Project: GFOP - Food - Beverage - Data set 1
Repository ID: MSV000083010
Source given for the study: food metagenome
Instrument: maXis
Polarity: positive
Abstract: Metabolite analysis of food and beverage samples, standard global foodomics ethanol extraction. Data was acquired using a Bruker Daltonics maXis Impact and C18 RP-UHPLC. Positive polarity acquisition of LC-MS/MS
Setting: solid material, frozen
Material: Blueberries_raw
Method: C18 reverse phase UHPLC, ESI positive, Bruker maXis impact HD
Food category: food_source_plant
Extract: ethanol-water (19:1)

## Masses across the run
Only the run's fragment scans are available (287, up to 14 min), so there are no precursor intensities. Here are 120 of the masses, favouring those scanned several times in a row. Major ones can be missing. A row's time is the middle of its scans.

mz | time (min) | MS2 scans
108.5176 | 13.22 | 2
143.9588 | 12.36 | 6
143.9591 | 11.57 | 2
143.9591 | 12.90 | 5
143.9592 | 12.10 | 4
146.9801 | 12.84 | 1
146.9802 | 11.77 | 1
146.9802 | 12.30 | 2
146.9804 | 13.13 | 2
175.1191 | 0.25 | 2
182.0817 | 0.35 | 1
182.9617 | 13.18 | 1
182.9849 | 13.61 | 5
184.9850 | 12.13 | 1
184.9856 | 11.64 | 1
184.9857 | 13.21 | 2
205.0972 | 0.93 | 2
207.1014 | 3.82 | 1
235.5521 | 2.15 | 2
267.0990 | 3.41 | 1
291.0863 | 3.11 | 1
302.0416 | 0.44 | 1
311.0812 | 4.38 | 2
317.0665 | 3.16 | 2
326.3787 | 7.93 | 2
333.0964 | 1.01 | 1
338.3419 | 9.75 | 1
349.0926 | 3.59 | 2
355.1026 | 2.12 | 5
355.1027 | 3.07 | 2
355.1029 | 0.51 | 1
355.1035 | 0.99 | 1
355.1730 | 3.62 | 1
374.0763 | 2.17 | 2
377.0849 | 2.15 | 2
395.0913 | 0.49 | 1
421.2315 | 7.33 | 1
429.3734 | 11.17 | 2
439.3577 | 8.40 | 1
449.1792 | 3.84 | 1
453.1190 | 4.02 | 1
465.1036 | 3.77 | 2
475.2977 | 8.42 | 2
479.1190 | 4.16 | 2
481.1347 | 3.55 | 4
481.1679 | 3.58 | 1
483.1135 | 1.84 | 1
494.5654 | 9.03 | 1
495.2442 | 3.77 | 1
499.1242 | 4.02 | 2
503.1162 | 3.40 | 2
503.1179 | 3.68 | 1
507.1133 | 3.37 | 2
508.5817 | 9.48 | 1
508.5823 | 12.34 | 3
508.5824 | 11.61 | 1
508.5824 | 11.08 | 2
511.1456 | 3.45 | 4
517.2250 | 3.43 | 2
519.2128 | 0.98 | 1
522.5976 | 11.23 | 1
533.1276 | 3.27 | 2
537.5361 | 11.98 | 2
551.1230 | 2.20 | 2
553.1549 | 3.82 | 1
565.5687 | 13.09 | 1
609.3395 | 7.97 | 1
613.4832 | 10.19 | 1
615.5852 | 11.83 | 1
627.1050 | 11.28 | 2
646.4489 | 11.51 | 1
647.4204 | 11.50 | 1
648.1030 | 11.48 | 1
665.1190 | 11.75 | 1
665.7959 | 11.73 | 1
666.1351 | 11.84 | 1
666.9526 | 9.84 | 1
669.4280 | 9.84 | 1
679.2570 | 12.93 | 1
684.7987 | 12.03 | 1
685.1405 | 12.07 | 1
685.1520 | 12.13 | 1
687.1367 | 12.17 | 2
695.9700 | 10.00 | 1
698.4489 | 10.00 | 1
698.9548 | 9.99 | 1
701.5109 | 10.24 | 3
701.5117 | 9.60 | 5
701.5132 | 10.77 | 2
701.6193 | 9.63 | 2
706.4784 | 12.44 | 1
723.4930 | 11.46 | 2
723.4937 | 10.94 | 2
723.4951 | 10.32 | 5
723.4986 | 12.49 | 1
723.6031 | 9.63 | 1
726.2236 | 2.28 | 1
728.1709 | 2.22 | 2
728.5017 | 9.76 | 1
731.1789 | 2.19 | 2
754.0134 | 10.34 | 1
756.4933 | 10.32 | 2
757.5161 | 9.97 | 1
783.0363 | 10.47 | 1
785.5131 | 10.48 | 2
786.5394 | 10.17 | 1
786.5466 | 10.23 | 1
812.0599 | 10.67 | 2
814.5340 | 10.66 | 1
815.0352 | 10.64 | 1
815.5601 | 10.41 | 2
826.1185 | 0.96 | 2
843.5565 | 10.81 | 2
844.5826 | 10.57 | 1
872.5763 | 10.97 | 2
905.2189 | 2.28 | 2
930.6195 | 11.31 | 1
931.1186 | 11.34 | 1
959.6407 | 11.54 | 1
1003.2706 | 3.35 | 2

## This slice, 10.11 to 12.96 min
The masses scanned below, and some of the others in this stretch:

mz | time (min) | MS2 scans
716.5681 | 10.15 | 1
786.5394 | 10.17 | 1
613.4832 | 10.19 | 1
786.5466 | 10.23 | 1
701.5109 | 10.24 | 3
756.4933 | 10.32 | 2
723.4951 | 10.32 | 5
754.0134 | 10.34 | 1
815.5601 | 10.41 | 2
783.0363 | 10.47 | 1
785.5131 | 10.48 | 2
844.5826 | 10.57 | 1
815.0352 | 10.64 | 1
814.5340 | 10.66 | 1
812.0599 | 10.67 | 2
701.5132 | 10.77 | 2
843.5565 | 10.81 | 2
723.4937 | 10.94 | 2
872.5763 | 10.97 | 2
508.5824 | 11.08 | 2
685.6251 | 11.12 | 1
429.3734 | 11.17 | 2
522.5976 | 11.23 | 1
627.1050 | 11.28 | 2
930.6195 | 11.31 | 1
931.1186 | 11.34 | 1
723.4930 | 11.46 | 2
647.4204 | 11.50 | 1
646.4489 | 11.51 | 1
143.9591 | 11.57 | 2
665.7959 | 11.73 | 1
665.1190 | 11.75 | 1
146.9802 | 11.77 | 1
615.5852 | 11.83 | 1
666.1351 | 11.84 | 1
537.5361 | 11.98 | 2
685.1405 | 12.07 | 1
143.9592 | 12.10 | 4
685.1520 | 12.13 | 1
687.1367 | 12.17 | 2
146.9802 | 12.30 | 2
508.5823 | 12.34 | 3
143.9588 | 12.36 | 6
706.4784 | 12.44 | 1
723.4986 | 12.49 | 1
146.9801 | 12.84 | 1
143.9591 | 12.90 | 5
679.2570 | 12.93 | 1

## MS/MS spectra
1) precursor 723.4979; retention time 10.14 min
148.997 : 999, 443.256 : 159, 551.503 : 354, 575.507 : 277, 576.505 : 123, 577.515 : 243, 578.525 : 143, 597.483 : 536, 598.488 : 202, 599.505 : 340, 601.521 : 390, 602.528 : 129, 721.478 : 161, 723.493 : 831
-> Ion formula probably C41H72O8P+. A better scan would help confirm this.

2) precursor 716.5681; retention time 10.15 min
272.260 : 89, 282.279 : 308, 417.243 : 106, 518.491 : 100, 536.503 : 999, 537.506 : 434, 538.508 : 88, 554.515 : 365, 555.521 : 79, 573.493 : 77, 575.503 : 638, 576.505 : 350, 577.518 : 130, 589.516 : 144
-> C40H78NO9+; most likely C40H77NO9 as [M+H]+. No structure assigned. A better scan would help confirm this.
Assigned peaks: 282.279: C18H36NO+; 536.503: C34H66NO3+; 554.515: C34H68NO4+; 575.503: C37H67O4+; 577.518: C37H69O4+

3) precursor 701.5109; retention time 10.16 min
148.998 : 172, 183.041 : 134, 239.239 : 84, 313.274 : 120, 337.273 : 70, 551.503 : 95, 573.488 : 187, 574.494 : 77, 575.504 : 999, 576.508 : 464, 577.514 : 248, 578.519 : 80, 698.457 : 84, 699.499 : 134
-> [M+H]+ of C39H73O8P; a weak lead is CCCCCC=CCC=CCCCCCCCC(=O)OCC(COP(=O)(O)OCC)OC(=O)CCCCCCCCCCCCCCC or something close to it. Class: Glycerophospholipids.
Assigned peaks: 183.041: C5H12O5P+; 313.274: C19H37O3+; 551.503: C35H67O4+; 573.488: C37H65O4+; 575.504: C37H67O4+

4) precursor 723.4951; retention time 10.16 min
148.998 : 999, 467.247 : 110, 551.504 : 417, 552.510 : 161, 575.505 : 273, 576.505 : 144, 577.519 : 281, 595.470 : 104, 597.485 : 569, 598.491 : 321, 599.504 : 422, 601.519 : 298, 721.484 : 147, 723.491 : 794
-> Appears at about the same time as scan 3, and the two masses fit one molecule, C39H73O8P, as [M+H]+ there and [M+Na]+ here. [M+Na]+ of C39H73O8P; a weak lead is CCCCCC=CCC=CCCCCCCCC(=O)OCC(COP(=O)(O)OCC)OC(=O)CCCCCCCCCCCCCCC or something close to it. Class: Glycerophospholipids. This ion alone may not settle the call.
Assigned peaks: 148.998: C2H7NaO4P+; 551.504: C35H67O4+; 575.505: C37H67O4+; 723.491: C39H73NaO8P+ precursor

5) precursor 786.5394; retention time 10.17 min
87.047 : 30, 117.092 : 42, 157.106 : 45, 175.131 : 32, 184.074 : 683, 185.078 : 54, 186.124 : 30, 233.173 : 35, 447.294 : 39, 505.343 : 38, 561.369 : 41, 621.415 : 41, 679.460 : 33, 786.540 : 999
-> Ion formula probably C44H78NNaO7P+. This ion alone may not settle the call.
Assigned peaks: 505.343: C28H51NaO4P+; 786.540: C44H78NNaO7P+ precursor

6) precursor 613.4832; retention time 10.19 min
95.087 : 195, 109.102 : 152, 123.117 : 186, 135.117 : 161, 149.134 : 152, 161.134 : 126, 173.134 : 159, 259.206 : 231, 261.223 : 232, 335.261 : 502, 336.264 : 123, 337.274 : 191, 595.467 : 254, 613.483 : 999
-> Ion formula C39H65O5+; adduct and structure open. A better scan would help confirm this.

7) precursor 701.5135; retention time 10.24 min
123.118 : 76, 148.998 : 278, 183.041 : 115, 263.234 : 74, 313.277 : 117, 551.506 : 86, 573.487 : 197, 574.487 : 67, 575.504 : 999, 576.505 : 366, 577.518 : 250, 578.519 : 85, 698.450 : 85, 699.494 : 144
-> [M+H]+ of C39H73O8P; a weak lead is CCCCCC=CCC=CCCCCCCCC(=O)OCC(COP(=O)(O)OCC)OC(=O)CCCCCCCCCCCCCCC or something close to it.
Assigned peaks: 551.506: C35H67O4+; 573.487: C37H65O4+; 575.504: C37H67O4+; 577.518: C37H69O4+

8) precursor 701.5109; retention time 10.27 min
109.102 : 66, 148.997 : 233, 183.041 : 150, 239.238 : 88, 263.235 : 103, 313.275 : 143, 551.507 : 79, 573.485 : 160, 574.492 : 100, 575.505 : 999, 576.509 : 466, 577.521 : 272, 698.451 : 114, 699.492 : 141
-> [M+H]+ of C39H73O8P; a weak lead is CCCCCC=CCC=CCCCCCCCC(=O)OCC(COP(=O)(O)OCC)OC(=O)CCCCCCCCCCCCCCC or something close to it.
Assigned peaks: 109.102: C8H13+; 183.041: C5H12O5P+; 313.275: C19H37O3+; 575.505: C37H67O4+; 577.521: C37H69O4+

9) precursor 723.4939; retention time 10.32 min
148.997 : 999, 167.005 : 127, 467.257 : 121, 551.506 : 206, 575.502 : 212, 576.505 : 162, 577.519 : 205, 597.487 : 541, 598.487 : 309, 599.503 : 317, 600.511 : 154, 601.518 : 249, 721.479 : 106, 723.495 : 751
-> Elutes with scan 3, and together they fit one molecule, C39H73O8P, as [M+H]+ there and [M+Na]+ here. [M+Na]+ of C39H73O8P; a weak lead is CCCCCC=CCC=CCCCCCCCC(=O)OCC(COP(=O)(O)OCC)OC(=O)CCCCCCCCCCCCCCC or something close to it.
Assigned peaks: 148.997: C2H7NaO4P+; 575.502: C35H68NaO4+; 577.519: C37H69O4+; 599.503: C37H68NaO4+; 601.518: C37H70NaO4+; 723.495: C39H73NaO8P+ precursor

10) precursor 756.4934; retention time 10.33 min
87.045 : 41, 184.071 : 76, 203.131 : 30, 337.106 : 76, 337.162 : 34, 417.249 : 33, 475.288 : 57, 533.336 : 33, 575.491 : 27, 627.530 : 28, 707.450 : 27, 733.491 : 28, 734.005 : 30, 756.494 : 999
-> Ion formula probably C44H71NO7P+. A better scan would help confirm this.

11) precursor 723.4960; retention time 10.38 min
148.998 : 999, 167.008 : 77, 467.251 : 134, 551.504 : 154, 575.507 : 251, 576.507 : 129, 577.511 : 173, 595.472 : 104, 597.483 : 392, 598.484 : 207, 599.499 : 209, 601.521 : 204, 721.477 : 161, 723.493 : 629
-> This mass peaks at the same time as that of scan 3, and the two masses fit one molecule, C39H73O8P, as [M+H]+ there and [M+Na]+ here. [M+Na]+ of C39H73O8P; a weak lead is CCCCCC=CCC=CCCCCCCCC(=O)OCC(COP(=O)(O)OCC)OC(=O)CCCCCCCCCCCCCCC or something close to it. Class: Glycerophospholipids.
Assigned peaks: 148.998: C2H7NaO4P+; 167.008: C2H9NaO5P+; 551.504: C35H67O4+; 599.499: C37H68NaO4+; 723.493: C39H73NaO8P+ precursor

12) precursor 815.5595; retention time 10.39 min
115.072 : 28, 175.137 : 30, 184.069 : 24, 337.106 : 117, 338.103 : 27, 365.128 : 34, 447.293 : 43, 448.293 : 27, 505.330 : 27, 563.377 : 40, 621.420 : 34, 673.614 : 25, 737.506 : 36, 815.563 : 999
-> Ion formula probably C48H80O8P+. This ion alone may not settle the call.

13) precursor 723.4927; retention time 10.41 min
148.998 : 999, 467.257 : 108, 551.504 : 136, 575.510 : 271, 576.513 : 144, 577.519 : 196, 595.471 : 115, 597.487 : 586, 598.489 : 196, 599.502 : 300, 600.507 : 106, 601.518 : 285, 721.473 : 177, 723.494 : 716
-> This mass peaks at the same time as that of scan 3, and the two masses fit one molecule, C39H73O8P, as [M+H]+ there and [M+Na]+ here. That would make the ion C39H73NaO8P+.
Assigned peaks: 148.998: C2H7NaO4P+; 551.504: C35H67O4+; 576.513: C37H68O4+•; 599.502: C37H68NaO4+; 601.518: C37H70NaO4+; 723.494: C39H73NaO8P+ precursor

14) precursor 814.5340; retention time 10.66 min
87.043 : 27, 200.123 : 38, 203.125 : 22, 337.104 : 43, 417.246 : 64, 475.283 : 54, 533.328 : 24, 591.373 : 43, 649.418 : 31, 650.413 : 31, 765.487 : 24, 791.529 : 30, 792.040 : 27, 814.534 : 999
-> Ion formula probably C45H78NNaO8P+. This ion alone may not settle the call.

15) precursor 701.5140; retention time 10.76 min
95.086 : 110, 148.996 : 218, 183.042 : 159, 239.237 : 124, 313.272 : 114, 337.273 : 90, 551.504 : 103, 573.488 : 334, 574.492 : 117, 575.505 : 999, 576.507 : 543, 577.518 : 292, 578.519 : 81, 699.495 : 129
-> [M+H]+ of C39H73O8P; a weak lead is 1-palmitoyl-2-linoleoyl-glycero-3-phosphoethanol, CCCCCC=CCC=CCCCCCCCC(=O)OC(COC(=O)CCCCCCCCCCCCCCC)COP(=O)(O)OCC or something close to it. Class: Glycerophospholipids.
Assigned peaks: 95.086: C7H11+; 183.042: C5H12O5P+; 239.237: C16H31O+; 551.504: C35H67O4+; 573.488: C37H65O4+; 575.505: C37H67O4+; 577.518: C37H69O4+

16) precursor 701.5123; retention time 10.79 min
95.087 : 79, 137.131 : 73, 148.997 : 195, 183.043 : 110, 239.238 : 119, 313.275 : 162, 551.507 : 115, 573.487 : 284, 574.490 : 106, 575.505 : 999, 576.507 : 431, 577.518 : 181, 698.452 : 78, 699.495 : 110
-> [M+H]+ of C39H73O8P; a weak lead is 1-palmitoyl-2-linoleoyl-glycero-3-phosphoethanol, CCCCCC=CCC=CCCCCCCCC(=O)OC(COC(=O)CCCCCCCCCCCCCCC)COP(=O)(O)OCC or something close to it. Class: Glycerophospholipids.
Assigned peaks: 183.043: C12H7O2+; 239.238: C16H31O+; 573.487: C37H65O4+; 575.505: C37H67O4+; 577.518: C37H69O4+

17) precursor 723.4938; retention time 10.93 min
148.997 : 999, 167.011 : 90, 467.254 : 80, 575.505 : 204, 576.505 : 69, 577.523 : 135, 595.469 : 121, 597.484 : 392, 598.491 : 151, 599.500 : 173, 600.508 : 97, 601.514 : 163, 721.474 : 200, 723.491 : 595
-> [M+Na]+ of C39H73O8P; a weak lead is CCCCCC=CCC=CCCCCCCCC(=O)OCC(COP(=O)(O)OCC)OC(=O)CCCCCCCCCCCCCCC or something close to it. Class: Glycerophospholipids.
Assigned peaks: 148.997: C2H7NaO4P+; 467.254: C23H41NaO6P+; 575.505: C37H67O4+; 599.500: C37H68NaO4+; 723.491: C39H73NaO8P+ precursor

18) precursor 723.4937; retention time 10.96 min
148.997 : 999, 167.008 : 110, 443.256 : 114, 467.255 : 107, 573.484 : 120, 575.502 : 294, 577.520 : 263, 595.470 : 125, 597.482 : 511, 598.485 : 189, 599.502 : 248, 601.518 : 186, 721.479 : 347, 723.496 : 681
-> Ion formula C39H73NaO8P+; adduct and structure open. This ion alone may not settle the call.

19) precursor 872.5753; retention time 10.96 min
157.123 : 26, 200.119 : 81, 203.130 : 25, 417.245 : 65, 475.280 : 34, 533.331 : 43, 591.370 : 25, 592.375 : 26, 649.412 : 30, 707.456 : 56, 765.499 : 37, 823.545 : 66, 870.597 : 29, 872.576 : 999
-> Small ions: 157.123 C9H17O2+.

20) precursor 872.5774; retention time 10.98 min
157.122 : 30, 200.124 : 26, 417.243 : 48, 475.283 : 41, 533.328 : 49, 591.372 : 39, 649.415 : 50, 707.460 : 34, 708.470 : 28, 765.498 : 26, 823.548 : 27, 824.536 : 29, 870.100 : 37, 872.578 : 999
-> Ion formula probably C50H83NO9P+. A better scan would help confirm this.

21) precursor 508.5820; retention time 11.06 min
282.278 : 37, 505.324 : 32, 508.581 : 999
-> Ion formula probably C35H74N+. A better scan would help confirm this.

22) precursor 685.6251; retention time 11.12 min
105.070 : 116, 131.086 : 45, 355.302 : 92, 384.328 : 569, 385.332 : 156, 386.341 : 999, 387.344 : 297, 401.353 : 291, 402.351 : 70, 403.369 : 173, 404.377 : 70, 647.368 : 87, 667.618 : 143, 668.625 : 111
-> Ion formula probably C44H81N2O3+.
Assigned peaks: 105.070: C8H9+; 131.086: C10H11+; 384.328: C26H42NO+; 386.341: C26H44NO+; 401.353: C26H45N2O+; 403.369: C26H47N2O+
Structure candidates for C44H80N2O3 [M+H]+, most likely first: CCCCCCCCCCCCCCCCCC(=O)NCc1cccc(CNC(=O)CCCCCCCCCCC(O)CCCCCC)c1 (0.26); none of these (0.74)

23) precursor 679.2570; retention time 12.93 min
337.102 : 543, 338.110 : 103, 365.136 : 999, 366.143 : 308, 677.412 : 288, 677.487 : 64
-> Ranked ion formulas (unconfirmed): C31H44NaO15+ 0.21.

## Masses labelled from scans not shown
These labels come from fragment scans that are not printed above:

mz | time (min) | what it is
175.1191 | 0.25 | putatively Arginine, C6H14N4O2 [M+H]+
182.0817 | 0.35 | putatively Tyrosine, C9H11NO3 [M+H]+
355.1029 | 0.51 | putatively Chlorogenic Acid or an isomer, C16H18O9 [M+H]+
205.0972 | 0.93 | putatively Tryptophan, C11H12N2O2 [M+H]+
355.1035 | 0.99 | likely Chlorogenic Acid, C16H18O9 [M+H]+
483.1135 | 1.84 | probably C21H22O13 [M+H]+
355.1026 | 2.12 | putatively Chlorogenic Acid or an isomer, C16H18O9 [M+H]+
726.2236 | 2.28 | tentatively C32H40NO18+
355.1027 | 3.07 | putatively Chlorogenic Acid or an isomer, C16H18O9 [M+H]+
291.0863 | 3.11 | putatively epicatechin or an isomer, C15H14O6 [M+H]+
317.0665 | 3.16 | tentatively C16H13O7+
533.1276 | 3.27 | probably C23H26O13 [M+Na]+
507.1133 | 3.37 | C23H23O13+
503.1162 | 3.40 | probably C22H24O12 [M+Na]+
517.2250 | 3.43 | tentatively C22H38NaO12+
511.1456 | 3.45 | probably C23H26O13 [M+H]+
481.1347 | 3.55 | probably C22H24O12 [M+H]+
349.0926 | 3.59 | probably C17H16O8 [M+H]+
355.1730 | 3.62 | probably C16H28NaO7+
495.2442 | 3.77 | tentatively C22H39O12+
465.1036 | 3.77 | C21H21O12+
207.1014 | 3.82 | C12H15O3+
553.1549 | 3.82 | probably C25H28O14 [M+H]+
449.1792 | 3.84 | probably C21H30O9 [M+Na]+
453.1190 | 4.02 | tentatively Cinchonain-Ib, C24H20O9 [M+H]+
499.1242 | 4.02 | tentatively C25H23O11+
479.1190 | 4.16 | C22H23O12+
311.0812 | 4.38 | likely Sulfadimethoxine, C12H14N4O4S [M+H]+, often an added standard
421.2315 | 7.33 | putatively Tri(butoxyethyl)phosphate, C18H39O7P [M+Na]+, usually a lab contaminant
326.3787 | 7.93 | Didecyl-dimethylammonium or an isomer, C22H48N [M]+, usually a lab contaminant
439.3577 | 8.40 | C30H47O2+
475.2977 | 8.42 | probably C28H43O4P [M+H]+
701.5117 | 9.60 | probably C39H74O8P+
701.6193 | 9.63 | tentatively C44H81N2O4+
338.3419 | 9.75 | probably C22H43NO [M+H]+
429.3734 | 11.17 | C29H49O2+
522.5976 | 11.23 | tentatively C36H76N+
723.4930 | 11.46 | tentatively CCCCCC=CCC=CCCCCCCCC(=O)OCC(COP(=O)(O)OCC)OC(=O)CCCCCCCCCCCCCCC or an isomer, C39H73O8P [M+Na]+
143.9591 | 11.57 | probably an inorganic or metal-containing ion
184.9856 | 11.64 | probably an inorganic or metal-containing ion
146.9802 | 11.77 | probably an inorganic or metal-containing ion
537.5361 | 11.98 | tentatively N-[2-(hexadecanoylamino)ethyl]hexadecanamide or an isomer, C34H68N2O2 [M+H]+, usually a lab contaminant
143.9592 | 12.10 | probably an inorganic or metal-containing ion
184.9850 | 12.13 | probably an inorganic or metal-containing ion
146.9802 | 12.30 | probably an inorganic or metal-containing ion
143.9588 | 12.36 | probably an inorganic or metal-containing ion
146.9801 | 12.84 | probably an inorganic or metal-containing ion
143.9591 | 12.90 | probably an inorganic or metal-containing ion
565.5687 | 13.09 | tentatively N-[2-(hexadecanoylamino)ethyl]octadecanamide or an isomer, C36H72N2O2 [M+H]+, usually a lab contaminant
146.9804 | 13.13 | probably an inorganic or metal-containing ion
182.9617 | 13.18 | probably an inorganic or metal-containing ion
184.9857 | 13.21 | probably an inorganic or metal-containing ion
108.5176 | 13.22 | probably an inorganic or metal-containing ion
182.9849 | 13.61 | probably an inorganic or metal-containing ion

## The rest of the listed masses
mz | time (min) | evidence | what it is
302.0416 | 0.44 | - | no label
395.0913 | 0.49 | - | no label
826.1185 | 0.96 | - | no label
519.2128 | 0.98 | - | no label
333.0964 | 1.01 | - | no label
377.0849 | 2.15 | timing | probably [M+Na]+ of the molecule that gives 355.1026 (putatively Chlorogenic Acid or an isomer)
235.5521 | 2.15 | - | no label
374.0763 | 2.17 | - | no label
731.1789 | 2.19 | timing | probably [2M+Na]+ of the molecule that gives 355.1026 (putatively Chlorogenic Acid or an isomer)
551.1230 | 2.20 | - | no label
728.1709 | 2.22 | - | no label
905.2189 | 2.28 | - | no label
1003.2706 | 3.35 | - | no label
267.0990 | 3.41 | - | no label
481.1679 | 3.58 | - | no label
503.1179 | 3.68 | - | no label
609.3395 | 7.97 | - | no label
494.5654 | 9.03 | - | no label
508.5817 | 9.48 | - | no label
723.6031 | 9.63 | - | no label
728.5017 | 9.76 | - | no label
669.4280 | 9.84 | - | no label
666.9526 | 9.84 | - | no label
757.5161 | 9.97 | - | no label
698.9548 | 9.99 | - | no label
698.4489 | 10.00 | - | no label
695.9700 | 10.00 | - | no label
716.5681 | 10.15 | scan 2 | probably C40H77NO9 [M+H]+
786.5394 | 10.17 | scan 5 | tentatively C44H78NNaO7P+
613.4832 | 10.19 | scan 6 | probably C39H65O5+
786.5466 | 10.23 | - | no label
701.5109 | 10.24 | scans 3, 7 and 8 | tentatively CCCCCC=CCC=CCCCCCCCC(=O)OCC(COP(=O)(O)OCC)OC(=O)CCCCCCCCCCCCCCC or an isomer, C39H73O8P [M+H]+
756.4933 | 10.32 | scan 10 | tentatively C44H71NO7P+
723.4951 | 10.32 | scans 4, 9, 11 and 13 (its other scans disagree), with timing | probably [M+Na]+ of the molecule that gives 701.5109 (C39H73O8P)
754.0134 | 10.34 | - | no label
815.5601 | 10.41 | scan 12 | tentatively C48H80O8P+
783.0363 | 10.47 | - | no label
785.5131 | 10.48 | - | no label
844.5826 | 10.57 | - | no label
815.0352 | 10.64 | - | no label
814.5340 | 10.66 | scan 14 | tentatively C45H78NNaO8P+
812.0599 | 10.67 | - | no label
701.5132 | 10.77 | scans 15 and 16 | tentatively 1-palmitoyl-2-linoleoyl-glycero-3-phosphoethanol or an isomer, C39H73O8P [M+H]+
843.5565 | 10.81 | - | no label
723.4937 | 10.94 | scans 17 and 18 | tentatively CCCCCC=CCC=CCCCCCCCC(=O)OCC(COP(=O)(O)OCC)OC(=O)CCCCCCCCCCCCCCC or an isomer, C39H73O8P [M+Na]+
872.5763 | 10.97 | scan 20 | tentatively C50H83NO9P+
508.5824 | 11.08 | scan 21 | tentatively C35H74N+
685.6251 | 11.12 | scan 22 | tentatively C44H81N2O3+
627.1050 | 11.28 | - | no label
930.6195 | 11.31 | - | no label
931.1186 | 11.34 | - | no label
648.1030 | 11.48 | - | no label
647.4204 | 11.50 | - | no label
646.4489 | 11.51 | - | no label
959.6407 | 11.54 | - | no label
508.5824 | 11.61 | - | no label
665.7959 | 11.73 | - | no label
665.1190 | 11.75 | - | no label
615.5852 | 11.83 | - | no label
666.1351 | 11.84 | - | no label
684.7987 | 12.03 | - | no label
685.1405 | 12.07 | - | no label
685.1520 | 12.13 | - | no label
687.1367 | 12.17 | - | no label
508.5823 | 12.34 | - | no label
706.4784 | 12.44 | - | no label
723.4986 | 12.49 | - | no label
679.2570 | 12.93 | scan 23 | no label

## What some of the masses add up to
- At 2.12 min, 3 masses probably come from one molecule, putatively Chlorogenic Acid or an isomer (C16H18O9): 355.1026 [M+H]+, 377.0849 [M+Na]+ and 731.1789 [2M+Na]+.
- At 10.24 min, 2 masses probably come from one molecule, tentatively CCCCCC=CCC=CCCCCCCCC(=O)OCC(COP(=O)(O)OCC)OC(=O)CCCCCCCCCCCCCCC or an isomer (C39H73O8P): 701.5109 [M+H]+ and 723.4951 [M+Na]+.